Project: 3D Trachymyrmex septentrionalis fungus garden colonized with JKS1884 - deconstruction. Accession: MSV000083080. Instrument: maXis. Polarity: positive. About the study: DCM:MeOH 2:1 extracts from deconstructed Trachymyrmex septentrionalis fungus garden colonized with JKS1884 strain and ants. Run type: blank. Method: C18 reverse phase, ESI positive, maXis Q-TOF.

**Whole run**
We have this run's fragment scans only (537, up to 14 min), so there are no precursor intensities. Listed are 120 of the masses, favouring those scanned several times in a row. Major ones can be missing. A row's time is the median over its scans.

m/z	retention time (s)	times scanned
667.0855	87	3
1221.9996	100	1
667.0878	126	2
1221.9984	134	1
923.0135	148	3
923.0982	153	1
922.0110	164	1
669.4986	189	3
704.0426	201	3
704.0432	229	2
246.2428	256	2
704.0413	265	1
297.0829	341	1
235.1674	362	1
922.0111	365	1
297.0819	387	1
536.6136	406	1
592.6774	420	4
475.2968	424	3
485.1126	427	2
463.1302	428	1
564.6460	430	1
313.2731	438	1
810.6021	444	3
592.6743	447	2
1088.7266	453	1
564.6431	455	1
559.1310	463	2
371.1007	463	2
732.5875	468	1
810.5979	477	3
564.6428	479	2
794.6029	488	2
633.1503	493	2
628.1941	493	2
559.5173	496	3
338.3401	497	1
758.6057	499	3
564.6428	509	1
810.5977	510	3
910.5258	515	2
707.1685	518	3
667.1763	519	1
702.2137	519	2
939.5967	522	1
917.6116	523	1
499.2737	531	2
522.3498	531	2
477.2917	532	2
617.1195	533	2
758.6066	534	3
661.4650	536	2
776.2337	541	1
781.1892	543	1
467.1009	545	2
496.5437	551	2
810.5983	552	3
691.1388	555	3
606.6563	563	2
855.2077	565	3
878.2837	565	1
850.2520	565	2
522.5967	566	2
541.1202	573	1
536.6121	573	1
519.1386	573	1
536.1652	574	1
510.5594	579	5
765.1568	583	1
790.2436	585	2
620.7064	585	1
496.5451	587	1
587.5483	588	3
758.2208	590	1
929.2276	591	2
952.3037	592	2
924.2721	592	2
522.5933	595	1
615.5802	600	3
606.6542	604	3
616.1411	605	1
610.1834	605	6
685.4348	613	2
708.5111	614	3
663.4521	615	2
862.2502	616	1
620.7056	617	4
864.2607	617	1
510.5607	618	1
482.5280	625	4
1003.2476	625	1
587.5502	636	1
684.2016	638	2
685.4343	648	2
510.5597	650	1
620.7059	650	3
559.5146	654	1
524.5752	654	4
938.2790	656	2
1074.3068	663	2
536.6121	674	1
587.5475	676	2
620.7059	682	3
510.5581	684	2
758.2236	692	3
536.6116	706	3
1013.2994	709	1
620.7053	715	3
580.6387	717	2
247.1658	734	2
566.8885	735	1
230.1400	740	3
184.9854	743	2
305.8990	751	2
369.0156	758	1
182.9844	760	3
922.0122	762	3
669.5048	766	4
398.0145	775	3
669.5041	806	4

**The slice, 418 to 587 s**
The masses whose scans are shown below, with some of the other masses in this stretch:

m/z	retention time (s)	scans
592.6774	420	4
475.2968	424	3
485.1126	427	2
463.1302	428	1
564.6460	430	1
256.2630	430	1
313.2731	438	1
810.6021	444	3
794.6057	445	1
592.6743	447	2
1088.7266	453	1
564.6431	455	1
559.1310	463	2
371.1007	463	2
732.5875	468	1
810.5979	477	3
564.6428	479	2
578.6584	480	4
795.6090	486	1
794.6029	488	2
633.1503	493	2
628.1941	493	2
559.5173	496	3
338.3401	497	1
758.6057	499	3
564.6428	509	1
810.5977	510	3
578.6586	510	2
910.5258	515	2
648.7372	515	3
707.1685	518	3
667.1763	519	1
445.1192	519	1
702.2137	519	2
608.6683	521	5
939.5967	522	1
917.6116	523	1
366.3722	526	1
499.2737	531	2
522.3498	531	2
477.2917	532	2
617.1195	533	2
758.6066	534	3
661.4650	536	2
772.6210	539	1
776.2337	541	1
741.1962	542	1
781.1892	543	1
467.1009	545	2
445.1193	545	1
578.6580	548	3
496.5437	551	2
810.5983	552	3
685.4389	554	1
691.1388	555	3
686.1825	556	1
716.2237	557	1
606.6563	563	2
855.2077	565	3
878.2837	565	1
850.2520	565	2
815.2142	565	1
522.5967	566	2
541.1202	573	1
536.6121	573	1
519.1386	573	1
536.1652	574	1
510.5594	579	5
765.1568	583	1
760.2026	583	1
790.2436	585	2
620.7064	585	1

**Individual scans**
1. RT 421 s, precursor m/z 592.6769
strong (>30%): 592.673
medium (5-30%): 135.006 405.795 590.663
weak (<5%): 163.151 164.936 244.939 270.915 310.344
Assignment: Likely inorganic or metal-containing ion.

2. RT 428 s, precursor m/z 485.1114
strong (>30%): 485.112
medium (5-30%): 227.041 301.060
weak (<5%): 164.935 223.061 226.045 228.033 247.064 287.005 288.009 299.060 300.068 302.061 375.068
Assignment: Likely siloxane background ion.

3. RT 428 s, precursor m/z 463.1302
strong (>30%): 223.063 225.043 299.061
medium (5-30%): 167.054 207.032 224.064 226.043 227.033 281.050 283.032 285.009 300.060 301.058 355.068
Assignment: Not annotated.

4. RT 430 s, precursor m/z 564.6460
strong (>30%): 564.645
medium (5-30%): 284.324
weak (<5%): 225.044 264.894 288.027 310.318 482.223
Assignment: Best ion formula, uncertain: C39H82N+. This scan alone may not settle the call.

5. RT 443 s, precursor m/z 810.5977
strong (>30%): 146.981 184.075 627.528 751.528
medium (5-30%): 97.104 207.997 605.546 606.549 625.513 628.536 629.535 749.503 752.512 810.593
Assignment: Composition C44H86NNaO8P+; not identified further. This scan alone may not settle the call.
Fragment ions:
m/z 146.981 C2H5NaO4P+
m/z 184.075 C12H10NO+
m/z 207.997 C3H8NNaO6P+
m/z 751.528 C41H77NaO8P+ (C3H9N lost)
m/z 810.593 C44H86NNaO8P+ (precursor)

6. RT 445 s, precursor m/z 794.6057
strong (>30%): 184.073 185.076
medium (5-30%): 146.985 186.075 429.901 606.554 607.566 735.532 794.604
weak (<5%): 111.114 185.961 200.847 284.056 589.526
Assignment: Likely the lipid PC O-38:5 (C46H84NO7P, [M+H]+).
Fragment ions:
m/z 146.985 C4H4O4P+
m/z 184.073 C5H15NO4P+
m/z 607.566 C39H75O4+
m/z 735.532 C43H76O7P+ (C3H9N lost)
m/z 794.604 C46H85NO7P+ (precursor)

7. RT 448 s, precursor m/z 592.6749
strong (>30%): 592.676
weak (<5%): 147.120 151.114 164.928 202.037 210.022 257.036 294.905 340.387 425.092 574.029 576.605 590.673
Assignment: Composition C41H86N+; not identified further. This scan alone may not settle the call.

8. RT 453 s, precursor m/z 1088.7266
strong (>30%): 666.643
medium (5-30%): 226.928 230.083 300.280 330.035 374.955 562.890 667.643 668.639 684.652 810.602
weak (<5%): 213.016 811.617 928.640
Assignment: Best ion formula, uncertain: C54H107NO18P+. Likely class: Sphingolipids.
Chance of each structure for C54H106NO18P [M+H]+:
MIPC t18:0/24:0, CCCCCCCCCCCCCCCCCCCCCCC(O)C(=O)NC(COP(=O)(O)OC1C(O)C(O)C(O)C(O)C1OC1OC(CO)C(O)C(O)C1O)C(O)C(O)CCCCCCCCCCCCCC (18%)
other (82%)
Fragment ions:
m/z 213.016 C5H10O7P+
m/z 666.643 C42H84NO4+
m/z 684.652 C42H86NO5+
m/z 811.617 C43H87O13+

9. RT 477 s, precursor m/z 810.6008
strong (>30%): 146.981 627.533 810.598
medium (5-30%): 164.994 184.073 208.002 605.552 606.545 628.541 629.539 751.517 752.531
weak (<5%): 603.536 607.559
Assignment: Composition C44H86NNaO8P+; not identified further. Likely class: Glycerophospholipids.
Fragment ions:
m/z 146.981 C2H5NaO4P+
m/z 810.598 C44H86NNaO8P+ (precursor)

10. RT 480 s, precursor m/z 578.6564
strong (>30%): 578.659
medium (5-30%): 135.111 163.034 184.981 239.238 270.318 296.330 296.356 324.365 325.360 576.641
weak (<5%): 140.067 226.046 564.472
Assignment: Best ion formula, uncertain: C40H84N+. This scan alone may not settle the call.

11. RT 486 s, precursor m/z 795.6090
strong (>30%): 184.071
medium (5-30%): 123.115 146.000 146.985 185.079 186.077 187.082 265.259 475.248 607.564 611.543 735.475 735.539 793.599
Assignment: Best ion formula, uncertain: C46H85NO7P+. What was isolated is the M+1 isotope of that ion.

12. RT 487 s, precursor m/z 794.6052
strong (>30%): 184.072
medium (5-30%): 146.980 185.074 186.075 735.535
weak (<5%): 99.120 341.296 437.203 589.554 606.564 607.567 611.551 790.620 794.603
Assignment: Best ion formula, uncertain: C46H85NO7P+. The call may need more than this one scan.

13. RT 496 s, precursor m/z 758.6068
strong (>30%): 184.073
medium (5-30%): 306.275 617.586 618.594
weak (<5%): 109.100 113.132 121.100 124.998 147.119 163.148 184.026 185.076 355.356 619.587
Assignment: Composition C43H85NO7P+; not identified further. Likely class: Glycerophospholipids.
Fragment ions:
m/z 617.586 C41H77O3+
m/z 618.594 C37H81NO3P+

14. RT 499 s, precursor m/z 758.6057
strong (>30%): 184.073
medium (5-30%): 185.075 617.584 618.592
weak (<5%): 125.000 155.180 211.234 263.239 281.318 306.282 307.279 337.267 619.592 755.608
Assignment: Composition C43H85NO7P+; not identified further. Likely class: Glycerophospholipids.
Fragment ions:
m/z 184.073 C5H15NO4P+
m/z 618.592 C37H81NO3P+

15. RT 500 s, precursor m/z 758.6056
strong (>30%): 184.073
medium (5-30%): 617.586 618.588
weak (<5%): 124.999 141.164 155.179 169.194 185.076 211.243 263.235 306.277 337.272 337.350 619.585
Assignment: Composition C43H85NO7P+; not identified further. Likely class: Glycerophospholipids.
Fragment ions:
m/z 184.073 C5H15NO4P+
m/z 617.586 C41H77O3+

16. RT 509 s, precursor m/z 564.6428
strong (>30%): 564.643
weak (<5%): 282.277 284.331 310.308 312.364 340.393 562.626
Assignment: Best ion formula, uncertain: C39H82N+.

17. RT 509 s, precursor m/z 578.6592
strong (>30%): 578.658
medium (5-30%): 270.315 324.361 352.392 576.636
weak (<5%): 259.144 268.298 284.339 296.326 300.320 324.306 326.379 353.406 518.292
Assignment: Best ion formula, uncertain: C40H84N+.

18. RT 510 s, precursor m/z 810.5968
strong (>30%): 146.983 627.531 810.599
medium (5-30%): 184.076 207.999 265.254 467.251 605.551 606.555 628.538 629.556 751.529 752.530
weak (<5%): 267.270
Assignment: Composition C46H85NO8P+; not identified further. This scan alone may not settle the call.

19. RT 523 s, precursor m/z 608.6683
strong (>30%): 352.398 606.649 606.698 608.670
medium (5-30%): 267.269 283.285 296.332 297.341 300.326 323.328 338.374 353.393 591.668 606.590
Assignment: Best ion formula, uncertain: C41H86NO+.

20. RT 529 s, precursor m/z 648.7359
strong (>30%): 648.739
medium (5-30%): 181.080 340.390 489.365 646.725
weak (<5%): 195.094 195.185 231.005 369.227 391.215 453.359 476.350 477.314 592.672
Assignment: Best ion formula, uncertain: C45H94N+.

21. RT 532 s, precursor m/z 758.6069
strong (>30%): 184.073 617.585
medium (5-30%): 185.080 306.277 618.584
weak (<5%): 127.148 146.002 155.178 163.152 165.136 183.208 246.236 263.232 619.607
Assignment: Best ion formula, uncertain: C43H85NO7P+.
Fragment ions:
m/z 184.073 C5H15NO4P+
m/z 185.080 C9H13O4+
m/z 617.585 C41H77O3+
m/z 618.584 C40H76NO3+

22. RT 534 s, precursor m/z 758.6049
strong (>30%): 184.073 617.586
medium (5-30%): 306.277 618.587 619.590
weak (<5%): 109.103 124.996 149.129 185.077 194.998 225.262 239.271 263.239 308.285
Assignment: Composition C43H85NO7P+; not identified further. Likely class: Glycerophospholipids.
Fragment ions:
m/z 184.073 C5H15NO4P+
m/z 263.239 C18H31O+
m/z 617.586 C41H77O3+

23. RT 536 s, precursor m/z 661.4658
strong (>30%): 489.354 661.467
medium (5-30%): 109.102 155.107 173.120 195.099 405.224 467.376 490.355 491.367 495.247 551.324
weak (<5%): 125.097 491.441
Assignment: Best ion formula, uncertain: C37H66NaO8+. This scan alone may not settle the call.
Fragment ions:
m/z 109.102 C8H13+
m/z 125.097 C8H13O+
m/z 155.107 C9H15O2+
m/z 195.099 C9H16NaO3+
m/z 405.224 C21H34NaO6+
m/z 467.376 C28H51O5+
m/z 489.354 C28H50NaO5+
m/z 661.467 C37H66NaO8+ (precursor)

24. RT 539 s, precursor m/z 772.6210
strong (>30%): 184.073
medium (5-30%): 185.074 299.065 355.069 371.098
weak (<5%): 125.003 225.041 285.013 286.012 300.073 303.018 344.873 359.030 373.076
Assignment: Lipid: PC O-36:2 (C44H86NO7P, [M+H]+). Sum composition; the individual chains are not resolved.
Fragment ions:
m/z 184.073 C5H15NO4P+

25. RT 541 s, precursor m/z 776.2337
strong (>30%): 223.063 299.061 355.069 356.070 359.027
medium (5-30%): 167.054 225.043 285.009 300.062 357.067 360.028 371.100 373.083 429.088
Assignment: Likely siloxane background ion.

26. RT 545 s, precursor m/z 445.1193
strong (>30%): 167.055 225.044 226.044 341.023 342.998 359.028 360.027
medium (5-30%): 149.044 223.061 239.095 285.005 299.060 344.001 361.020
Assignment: Likely siloxane background ion.

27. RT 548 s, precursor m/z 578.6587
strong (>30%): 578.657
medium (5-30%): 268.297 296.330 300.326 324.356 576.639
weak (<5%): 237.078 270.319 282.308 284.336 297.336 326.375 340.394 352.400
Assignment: Best ion formula, uncertain: C40H84N+.

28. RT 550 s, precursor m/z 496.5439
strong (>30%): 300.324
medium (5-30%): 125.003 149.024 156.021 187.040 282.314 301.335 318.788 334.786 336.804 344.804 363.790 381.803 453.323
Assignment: Composition C33H70NO+; not identified further. This scan alone may not settle the call.

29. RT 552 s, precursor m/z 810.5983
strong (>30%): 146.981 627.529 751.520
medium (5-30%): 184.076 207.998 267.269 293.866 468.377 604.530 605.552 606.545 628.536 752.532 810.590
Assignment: Best ion formula, uncertain: C46H85NO8P+.

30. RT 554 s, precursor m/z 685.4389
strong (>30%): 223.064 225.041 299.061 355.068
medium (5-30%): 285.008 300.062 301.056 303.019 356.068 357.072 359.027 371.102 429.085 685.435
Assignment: Likely siloxane background ion.

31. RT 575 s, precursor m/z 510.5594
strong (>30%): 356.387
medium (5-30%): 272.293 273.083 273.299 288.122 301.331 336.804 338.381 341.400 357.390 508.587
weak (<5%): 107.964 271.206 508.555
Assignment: Best ion formula, uncertain: C34H72NO+. This scan alone may not settle the call.

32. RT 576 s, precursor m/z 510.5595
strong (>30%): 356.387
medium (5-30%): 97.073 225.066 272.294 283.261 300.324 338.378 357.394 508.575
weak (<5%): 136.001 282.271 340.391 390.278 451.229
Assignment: Best ion formula, uncertain: C34H72NO+. This scan alone may not settle the call.

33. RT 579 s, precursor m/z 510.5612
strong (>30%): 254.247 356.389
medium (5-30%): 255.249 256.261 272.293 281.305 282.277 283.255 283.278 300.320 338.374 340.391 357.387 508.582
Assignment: Best ion formula, uncertain: C34H72NO+.

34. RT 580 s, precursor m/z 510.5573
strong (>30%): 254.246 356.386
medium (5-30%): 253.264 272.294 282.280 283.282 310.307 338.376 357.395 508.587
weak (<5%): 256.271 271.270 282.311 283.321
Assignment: Best ion formula, uncertain: C34H72NO+. This scan alone may not settle the call.

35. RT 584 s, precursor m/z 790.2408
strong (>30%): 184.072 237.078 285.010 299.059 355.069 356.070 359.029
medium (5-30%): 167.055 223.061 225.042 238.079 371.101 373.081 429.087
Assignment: Likely siloxane background ion.

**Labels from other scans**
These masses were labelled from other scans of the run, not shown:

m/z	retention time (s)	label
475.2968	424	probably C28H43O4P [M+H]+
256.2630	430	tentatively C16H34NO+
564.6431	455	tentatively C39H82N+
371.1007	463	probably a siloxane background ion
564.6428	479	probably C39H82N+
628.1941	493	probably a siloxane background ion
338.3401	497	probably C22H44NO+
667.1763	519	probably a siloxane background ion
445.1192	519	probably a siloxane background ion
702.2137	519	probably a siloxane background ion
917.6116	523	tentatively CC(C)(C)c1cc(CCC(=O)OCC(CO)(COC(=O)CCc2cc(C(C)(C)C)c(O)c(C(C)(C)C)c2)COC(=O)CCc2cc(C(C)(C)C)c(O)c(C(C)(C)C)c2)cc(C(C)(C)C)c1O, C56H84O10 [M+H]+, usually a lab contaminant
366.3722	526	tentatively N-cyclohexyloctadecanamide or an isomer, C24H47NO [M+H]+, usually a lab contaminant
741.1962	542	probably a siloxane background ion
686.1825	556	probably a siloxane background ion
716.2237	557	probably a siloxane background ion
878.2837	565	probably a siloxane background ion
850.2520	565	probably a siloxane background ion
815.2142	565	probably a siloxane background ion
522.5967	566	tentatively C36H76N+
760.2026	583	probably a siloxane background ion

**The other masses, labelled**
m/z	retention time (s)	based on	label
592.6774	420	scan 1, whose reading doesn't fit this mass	unknown
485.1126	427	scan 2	probably a siloxane background ion
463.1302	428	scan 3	unknown
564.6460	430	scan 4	tentatively C39H82N+
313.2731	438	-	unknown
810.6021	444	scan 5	probably C44H86NNaO8P+
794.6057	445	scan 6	likely PC O-38:5, C46H84NO7P [M+H]+
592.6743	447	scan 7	probably C41H86N+
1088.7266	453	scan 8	tentatively C54H107NO18P+
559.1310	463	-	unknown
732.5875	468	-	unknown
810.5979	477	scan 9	C44H86NNaO8P+
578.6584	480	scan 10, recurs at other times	tentatively C40H84N+ (perhaps background, or a peak's tail)
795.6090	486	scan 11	perhaps an isotope peak of C46H85NO7P+
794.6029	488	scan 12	tentatively C46H85NO7P+
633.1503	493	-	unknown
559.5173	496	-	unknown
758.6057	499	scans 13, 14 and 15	C43H85NO7P+
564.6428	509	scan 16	tentatively C39H82N+
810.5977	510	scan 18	probably C46H85NO8P+
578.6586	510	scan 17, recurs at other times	tentatively C40H84N+ (perhaps background, or a peak's tail)
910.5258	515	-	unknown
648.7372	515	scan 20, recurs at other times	tentatively C45H94N+ (perhaps background, or a peak's tail)
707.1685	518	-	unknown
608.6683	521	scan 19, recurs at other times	tentatively C41H86NO+ (perhaps background, or a peak's tail)
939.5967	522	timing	probably [M+Na]+ of the molecule that gives 917.6116 (C56H84O10), usually a lab contaminant
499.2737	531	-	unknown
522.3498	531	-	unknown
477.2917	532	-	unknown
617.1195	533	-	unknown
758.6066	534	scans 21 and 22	tentatively C43H85NO7P+
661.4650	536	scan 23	tentatively C37H66NaO8+
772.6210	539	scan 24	PC O-36:2, C44H86NO7P [M+H]+
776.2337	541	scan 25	probably a siloxane background ion
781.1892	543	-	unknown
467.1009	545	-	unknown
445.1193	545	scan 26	probably a siloxane background ion
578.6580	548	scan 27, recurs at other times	tentatively C40H84N+ (perhaps background, or a peak's tail)
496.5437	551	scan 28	probably C33H70NO+
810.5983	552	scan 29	tentatively C46H85NO8P+
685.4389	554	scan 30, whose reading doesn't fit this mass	unknown
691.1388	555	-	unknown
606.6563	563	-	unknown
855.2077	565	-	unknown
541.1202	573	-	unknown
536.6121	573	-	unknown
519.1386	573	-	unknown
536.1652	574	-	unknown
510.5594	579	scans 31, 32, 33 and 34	tentatively C34H72NO+
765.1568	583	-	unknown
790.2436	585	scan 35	probably a siloxane background ion
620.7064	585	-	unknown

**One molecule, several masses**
- At 523 s, 2 masses probably come from one molecule, tentatively CC(C)(C)c1cc(CCC(=O)OCC(CO)(COC(=O)CCc2cc(C(C)(C)C)c(O)c(C(C)(C)C)c2)COC(=O)CCc2cc(C(C)(C)C)c(O)c(C(C)(C)C)c2)cc(C(C)(C)C)c1O (C56H84O10), usually a lab contaminant: 917.6116 [M+H]+ and 939.5967 [M+Na]+.